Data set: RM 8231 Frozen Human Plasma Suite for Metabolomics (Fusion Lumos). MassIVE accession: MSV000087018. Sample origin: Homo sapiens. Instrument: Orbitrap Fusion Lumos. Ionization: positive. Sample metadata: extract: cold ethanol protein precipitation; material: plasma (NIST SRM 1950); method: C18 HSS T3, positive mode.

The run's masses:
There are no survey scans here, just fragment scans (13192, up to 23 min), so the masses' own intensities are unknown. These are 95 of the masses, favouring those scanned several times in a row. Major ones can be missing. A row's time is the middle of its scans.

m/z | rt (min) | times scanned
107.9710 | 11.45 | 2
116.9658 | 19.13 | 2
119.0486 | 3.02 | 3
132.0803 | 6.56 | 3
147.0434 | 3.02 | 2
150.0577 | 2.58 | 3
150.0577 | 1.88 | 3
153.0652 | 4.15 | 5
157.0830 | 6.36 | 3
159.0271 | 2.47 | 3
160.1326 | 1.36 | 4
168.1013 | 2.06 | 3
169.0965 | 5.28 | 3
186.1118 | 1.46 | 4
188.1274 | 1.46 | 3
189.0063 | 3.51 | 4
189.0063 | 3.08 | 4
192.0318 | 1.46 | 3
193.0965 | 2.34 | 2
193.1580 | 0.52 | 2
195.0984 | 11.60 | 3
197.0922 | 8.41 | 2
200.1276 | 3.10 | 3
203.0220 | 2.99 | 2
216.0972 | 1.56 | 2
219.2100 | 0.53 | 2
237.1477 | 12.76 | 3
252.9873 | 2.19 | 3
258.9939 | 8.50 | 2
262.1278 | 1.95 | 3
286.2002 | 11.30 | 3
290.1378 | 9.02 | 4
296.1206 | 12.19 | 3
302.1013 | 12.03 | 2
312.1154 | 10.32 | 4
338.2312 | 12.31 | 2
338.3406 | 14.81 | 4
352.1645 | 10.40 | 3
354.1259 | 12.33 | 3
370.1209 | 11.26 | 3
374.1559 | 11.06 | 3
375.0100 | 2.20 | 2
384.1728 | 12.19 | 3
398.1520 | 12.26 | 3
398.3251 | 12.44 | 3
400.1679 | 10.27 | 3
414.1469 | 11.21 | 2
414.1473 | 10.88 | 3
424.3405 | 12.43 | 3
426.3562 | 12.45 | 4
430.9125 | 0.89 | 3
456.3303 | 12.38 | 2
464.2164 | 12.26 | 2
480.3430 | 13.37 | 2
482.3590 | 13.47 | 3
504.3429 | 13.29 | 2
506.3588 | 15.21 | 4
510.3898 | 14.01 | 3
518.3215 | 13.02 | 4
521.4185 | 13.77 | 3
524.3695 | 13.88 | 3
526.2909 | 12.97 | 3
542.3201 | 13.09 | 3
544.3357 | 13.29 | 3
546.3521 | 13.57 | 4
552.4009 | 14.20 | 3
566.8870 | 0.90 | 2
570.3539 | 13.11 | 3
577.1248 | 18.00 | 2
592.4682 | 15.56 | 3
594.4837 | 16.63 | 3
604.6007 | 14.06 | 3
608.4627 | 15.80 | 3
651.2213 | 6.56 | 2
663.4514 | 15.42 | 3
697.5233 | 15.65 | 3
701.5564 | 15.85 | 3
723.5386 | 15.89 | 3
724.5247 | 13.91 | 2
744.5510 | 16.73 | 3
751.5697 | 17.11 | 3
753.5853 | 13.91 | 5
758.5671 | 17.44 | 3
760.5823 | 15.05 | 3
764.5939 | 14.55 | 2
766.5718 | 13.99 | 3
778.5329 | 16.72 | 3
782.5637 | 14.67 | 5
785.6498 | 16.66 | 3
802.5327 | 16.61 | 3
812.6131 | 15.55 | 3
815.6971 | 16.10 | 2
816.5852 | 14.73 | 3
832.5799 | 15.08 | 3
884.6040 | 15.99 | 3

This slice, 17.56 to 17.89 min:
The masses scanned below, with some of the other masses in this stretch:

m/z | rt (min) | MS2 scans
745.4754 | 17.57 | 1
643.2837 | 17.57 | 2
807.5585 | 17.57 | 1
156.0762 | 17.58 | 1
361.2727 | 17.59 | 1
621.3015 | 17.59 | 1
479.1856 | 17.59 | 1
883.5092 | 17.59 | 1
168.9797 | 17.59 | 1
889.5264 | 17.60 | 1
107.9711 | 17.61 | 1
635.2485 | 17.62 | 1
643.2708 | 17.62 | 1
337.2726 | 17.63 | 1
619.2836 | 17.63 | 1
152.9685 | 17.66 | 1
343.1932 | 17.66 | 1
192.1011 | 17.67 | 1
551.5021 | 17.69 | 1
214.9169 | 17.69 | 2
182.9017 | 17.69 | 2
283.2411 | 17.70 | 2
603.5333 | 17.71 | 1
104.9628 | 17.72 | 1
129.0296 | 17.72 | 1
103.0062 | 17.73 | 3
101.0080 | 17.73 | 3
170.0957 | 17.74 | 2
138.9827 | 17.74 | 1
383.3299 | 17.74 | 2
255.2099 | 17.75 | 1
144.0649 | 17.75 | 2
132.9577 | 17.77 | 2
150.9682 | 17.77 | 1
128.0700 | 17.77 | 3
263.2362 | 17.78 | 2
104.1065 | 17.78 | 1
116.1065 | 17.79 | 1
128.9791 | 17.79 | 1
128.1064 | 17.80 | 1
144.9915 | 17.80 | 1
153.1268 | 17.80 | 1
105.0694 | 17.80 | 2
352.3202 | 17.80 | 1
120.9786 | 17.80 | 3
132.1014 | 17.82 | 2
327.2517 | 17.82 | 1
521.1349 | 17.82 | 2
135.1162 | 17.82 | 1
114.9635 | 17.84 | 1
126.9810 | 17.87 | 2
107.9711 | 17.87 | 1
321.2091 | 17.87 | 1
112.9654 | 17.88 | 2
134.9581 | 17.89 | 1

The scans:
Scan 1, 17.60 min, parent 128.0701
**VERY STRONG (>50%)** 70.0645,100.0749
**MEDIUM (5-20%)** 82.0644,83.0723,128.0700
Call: Ion formula C6H10NO2+; adduct and structure open.
Annotated peaks:
- 128.0700 = C6H10NO2+ precursor
- 100.0749 = C5H10NO+ loss of CO
- 82.0644 = C5H8N+ loss of CH2O2
- 70.0645 = C4H8N+ loss of C2H2O2
Structure candidates for C6H9NO2 [M+H]+, most likely first:
- 5,6,7,7a-tetrahydro-3H-pyrrolo[1,2-c][1,3]oxazol-1-one, O=C1OCN2CCCC12 (21%)
- none of these (79%)

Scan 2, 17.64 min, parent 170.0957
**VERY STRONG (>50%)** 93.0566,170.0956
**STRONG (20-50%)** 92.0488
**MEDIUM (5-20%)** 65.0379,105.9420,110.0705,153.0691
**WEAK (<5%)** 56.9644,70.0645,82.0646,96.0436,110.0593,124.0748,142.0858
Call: Ion formula C12H12N+; adduct and structure open. Likely class: Benzene and substituted derivatives.
Annotated peaks:
- 170.0956 = C12H12N+ precursor
- 153.0691 = C12H9+ loss of NH3
- 93.0566 = C6H7N+•
- 92.0488 = C6H6N+ loss of C6H6
- 82.0646 = C5H8N+ loss of C7H4
- 70.0645 = C4H8N+ loss of C8H4
- 65.0379 = C5H5+ loss of C7H7N

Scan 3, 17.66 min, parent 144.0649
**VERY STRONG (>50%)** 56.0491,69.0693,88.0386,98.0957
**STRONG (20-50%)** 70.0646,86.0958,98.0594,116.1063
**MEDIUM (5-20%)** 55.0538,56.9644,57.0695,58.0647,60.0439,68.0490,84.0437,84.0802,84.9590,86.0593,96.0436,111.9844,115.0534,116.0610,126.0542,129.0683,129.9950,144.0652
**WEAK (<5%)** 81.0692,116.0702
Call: Ion formula C6H10NO3+; adduct and structure open.
Annotated peaks:
- 144.0652 = C6H10NO3+ precursor
- 126.0542 = C6H8NO2+ loss of H2O
- 116.0702 = C5H10NO2+ loss of CO
- 98.0594 = C5H8NO+ loss of CH2O2
- 96.0436 = C5H6NO+ loss of CH4O2
- 88.0386 = C3H6NO2+ loss of C3H4O
- 86.0593 = C4H8NO+ loss of C2H2O2
- 84.0437 = C4H6NO+ loss of C2H4O2
- 70.0646 = C4H8N+ loss of C2H2O3
- 69.0693 = C5H9+ loss of CHNO3
- 68.0490 = C4H6N+ loss of C2H4O3
- 60.0439 = C2H6NO+ loss of C4H4O2
- 58.0647 = C3H8N+ loss of C3H2O3
- 57.0695 = C4H9+ loss of C2HNO3
- 56.0491 = C3H6N+ loss of C3H4O3
- 55.0538 = C4H7+ loss of C2H3NO3

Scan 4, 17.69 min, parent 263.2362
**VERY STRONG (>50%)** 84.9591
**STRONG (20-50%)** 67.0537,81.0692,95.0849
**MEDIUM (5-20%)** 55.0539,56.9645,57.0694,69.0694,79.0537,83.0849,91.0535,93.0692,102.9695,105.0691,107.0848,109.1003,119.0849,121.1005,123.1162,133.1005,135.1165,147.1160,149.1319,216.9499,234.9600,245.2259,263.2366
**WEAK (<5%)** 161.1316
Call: Ion formula C18H31O+; adduct and structure open.
Annotated peaks:
- 263.2366 = C18H31O+ precursor
- 161.1316 = C12H17+ loss of C6H14O
- 149.1319 = C11H17+ loss of C7H14O
- 147.1160 = C11H15+ loss of C7H16O
- 135.1165 = C10H15+ loss of C8H16O
- 133.1005 = C10H13+ loss of C8H18O
- 123.1162 = C9H15+ loss of C9H16O
- 121.1005 = C9H13+ loss of C9H18O
- 119.0849 = C9H11+ loss of C9H20O
- 109.1003 = C8H13+ loss of C10H18O
- 107.0848 = C8H11+ loss of C10H20O
- 105.0691 = C8H9+ loss of C10H22O
- 95.0849 = C7H11+ loss of C11H20O
- 93.0692 = C7H9+ loss of C11H22O
- 91.0535 = C7H7+ loss of C11H24O
- 83.0849 = C6H11+ loss of C12H20O
- 81.0692 = C6H9+ loss of C12H22O
- 79.0537 = C6H7+ loss of C12H24O
- 69.0694 = C5H9+ loss of C13H22O
- 67.0537 = C5H7+ loss of C13H24O
- 57.0694 = C4H9+
- 55.0539 = C4H7+

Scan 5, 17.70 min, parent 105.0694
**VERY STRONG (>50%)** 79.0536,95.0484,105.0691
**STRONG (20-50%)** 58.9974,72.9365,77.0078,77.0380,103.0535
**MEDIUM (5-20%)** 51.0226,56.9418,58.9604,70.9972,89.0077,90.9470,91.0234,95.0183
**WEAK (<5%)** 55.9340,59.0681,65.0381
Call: Ion formula probably C8H9+.

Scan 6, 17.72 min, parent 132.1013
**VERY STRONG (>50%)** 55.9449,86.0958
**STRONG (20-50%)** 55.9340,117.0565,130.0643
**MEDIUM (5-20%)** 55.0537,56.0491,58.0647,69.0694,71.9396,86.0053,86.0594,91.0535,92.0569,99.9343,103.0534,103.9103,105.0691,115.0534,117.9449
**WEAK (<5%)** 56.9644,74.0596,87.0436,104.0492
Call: C6H14NO2+; most likely C6H13NO2 as [M+H]+. No structure assigned. Much of the strong signal is not assigned to this ion.

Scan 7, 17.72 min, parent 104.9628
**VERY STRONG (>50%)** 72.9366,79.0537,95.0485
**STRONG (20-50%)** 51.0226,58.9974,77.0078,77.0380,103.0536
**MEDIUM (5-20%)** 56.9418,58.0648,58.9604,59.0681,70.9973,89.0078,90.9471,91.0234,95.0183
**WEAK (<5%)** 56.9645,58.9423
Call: Precursor loses CH4O to 72.9366. No confident formula. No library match.

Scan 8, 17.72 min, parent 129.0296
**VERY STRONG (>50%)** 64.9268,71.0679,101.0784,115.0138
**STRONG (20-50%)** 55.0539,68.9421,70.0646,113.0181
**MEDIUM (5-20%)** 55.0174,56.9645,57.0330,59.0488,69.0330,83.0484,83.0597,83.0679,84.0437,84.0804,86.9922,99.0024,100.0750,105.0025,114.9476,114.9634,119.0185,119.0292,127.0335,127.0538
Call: Reads as magnesium adduct ion (MgC6H5N2+). This scan alone may not settle the call.

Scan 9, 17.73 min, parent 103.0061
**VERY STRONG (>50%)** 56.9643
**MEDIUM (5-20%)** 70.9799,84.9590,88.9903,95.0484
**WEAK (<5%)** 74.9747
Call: Reads as inorganic or metal-containing ion.

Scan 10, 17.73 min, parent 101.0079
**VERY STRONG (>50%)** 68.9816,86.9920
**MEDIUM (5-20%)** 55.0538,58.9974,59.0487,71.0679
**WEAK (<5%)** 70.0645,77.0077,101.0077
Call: Reads as magnesium adduct ion (MgC2H5O3+).

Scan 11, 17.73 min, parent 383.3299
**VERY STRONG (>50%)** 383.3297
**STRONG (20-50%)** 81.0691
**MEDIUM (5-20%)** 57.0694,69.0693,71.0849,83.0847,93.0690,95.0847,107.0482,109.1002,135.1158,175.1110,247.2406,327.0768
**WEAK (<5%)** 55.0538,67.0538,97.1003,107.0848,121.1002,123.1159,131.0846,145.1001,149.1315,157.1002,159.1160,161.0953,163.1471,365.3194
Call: [M+H]+ of C27H42O; a weak lead is 3,5-cholestadien-7-one, CC(C)CCCC(C)C1CCC2C3C(=O)C=C4C=CCCC4(C)C3CCC12C or something close to it.
Annotated peaks:
- 383.3297 = C27H43O+ precursor
- 247.2406 = C18H31+ loss of C9H12O
- 175.1110 = C12H15O+
- 163.1471 = C12H19+
- 161.0953 = C11H13O+
- 159.1160 = C12H15+
- 157.1002 = C12H13+
- 149.1315 = C11H17+
- 145.1001 = C11H13+
- 135.1158 = C10H15+
- 131.0846 = C10H11+
- 123.1159 = C9H15+
- 121.1002 = C9H13+
- 109.1002 = C8H13+
- 107.0848 = C8H11+
- 107.0482 = C7H7O+
- 97.1003 = C7H13+
- 95.0847 = C7H11+
- 93.0690 = C7H9+
- 83.0847 = C6H11+
- 81.0691 = C6H9+
- 71.0849 = C5H11+
- 69.0693 = C5H9+
- 67.0538 = C5H7+
- 57.0694 = C4H9+
- 55.0538 = C4H7+
Structure candidates for C27H42O [M+H]+, most likely first:
- 3,5-cholestadien-7-one, CC(C)CCCC(C)C1CCC2C3C(=O)C=C4C=CCCC4(C)C3CCC12C (41%)
- CC(C)CCCC(C)C1CCC2C3=CC=C4CC(=O)CCC4(C)C3CCC21C (20%)
- CC(C)CCCC(C)C1CCC2C3=CC(=O)C4CC=CCC4(C)C3CCC21C (6%)
- none of these (33%)

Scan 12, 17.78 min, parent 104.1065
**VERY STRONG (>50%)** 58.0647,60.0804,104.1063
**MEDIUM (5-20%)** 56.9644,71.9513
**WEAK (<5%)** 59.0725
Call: [M]+ of C5H14NO; a weak lead is Choline, C[N+](C)(C)CCO or something close to it. Likely class: Organonitrogen compounds.
Annotated peaks:
- 104.1063 = C5H14NO+ precursor
- 60.0804 = C3H10N+ loss of C2H4O
- 58.0647 = C3H8N+ loss of C2H6O
Structure candidates for C5H14NO [M]+, most likely first:
- Choline, C[N+](C)(C)CCO (45%)
- none of these (55%)

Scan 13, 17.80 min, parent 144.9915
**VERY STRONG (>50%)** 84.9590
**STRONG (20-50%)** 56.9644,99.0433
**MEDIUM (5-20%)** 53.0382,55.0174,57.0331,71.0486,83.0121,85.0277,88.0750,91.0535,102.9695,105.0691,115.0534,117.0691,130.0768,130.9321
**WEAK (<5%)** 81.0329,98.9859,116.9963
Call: By mass alone: 83.0121 C4H3O2+. No confident formula. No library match.

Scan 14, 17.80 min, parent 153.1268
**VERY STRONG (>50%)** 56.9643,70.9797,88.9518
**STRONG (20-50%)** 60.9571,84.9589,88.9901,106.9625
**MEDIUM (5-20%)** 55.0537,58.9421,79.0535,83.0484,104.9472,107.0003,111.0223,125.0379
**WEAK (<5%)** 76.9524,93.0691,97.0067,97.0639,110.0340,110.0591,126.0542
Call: C10H17O+; most likely C10H16O as [M+H]+. No structure assigned. Much of the strong signal is not assigned to this ion.

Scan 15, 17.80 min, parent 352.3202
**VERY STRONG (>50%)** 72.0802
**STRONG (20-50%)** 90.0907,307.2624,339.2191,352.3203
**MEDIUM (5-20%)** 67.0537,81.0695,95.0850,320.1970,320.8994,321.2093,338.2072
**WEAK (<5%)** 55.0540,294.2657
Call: [M+H]+ of C22H41NO2; a weak lead is 2-(dimethylamino)ethyl (9Z,12Z)-octadeca-9,12-dienoate, CCCCCC=CCC=CCCCCCCCC(=O)OCCN(C)C or something close to it. Likely class: Fatty Acyls.
Annotated peaks:
- 352.3203 = C22H42NO2+ precursor
- 95.0850 = C7H11+
- 90.0907 = C4H12NO+
- 81.0695 = C6H9+
- 72.0802 = C4H10N+
- 67.0537 = C5H7+
- 55.0540 = C4H7+

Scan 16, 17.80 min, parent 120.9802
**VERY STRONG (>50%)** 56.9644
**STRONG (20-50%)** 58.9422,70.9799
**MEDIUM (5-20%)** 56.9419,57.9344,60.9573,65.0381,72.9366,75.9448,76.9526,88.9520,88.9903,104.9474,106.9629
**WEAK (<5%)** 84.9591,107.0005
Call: Reads as inorganic or metal-containing ion.

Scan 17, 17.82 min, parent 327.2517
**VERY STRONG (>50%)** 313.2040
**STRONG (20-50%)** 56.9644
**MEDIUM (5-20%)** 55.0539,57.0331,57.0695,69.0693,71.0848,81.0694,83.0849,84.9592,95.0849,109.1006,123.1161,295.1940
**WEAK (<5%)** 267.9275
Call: Ion formula probably C19H35O4+. This spectrum alone may not be enough to confirm it. Much of the strong signal is not assigned to this ion.

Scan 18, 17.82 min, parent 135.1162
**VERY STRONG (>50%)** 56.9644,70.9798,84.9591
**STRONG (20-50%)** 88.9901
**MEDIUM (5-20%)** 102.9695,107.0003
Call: Ion formula probably C10H15+. This ion alone may not settle the call. Much of the strong signal is not assigned to this ion.

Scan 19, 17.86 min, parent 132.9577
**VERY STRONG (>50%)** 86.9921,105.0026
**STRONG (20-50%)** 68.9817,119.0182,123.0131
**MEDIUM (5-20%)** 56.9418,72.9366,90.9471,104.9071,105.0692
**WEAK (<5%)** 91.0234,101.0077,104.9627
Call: Precursor loses C2H4O2 to 72.9366. No confident formula. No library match.

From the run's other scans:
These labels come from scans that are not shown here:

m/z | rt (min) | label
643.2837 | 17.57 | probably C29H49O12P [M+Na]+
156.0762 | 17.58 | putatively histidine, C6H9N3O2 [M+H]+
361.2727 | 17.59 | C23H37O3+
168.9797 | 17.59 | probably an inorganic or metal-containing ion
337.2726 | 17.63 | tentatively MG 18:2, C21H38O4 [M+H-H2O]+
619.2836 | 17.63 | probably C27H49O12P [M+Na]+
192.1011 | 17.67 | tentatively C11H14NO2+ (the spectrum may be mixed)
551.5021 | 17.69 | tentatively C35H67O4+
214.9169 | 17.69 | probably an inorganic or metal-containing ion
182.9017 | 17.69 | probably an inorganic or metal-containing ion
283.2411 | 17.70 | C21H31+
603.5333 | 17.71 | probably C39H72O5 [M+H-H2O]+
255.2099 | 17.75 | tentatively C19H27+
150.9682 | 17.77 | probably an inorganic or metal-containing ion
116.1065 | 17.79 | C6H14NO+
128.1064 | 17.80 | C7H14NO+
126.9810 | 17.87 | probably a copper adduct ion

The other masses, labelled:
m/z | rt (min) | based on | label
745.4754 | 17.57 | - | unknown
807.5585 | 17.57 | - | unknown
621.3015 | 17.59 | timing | probably [M+H]+ of the molecule that gives 643.2837 (C29H49O12P)
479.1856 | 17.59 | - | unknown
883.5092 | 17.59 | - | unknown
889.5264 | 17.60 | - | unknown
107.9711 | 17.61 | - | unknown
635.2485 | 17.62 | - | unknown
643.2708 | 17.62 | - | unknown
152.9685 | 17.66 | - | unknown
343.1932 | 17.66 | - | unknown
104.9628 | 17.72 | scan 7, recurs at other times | unknown (perhaps background, or a peak's tail)
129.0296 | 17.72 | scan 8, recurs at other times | probably a magnesium adduct ion (perhaps background, or a peak's tail)
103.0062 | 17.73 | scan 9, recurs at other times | probably an inorganic or metal-containing ion (perhaps background, or a peak's tail)
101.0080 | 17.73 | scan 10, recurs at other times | probably a magnesium adduct ion (perhaps background, or a peak's tail)
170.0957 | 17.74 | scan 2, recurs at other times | C12H12N+ (perhaps background, or a peak's tail)
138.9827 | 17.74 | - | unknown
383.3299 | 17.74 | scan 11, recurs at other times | tentatively 3,5-cholestadien-7-one or an isomer, C27H42O [M+H]+ (perhaps background, or a peak's tail)
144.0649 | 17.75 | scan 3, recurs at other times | C6H10NO3+ (perhaps background, or a peak's tail)
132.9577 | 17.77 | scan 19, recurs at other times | unknown (perhaps background, or a peak's tail)
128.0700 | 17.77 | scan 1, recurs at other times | C6H10NO2+ (perhaps background, or a peak's tail)
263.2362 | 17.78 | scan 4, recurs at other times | C18H31O+ (perhaps background, or a peak's tail)
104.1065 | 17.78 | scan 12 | tentatively Choline or an isomer, C5H14NO [M]+
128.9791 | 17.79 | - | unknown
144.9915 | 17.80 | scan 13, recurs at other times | unknown (perhaps background, or a peak's tail)
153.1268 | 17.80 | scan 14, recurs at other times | probably C10H16O [M+H]+ (the spectrum may be mixed) (perhaps background, or a peak's tail)
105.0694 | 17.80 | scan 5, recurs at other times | tentatively C8H9+ (perhaps background, or a peak's tail)
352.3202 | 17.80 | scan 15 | tentatively 2-(dimethylamino)ethyl (9Z,12Z)-octadeca-9,12-dienoate or an isomer, C22H41NO2 [M+H]+
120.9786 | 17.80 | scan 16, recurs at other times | probably an inorganic or metal-containing ion (perhaps background, or a peak's tail)
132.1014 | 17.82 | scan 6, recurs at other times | probably C6H13NO2 [M+H]+ (the spectrum may be mixed) (perhaps background, or a peak's tail)
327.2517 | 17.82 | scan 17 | tentatively C19H35O4+ (the spectrum may be mixed)
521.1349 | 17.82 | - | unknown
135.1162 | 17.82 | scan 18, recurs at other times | tentatively C10H15+ (the spectrum may be mixed) (perhaps background, or a peak's tail)
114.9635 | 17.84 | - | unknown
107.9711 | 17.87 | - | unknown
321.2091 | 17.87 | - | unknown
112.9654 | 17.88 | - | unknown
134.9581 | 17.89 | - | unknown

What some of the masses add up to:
- At 17.57 min, 2 masses probably come from one molecule, C29H49O12P: 643.2837 [M+Na]+ and 621.3015 [M+H]+.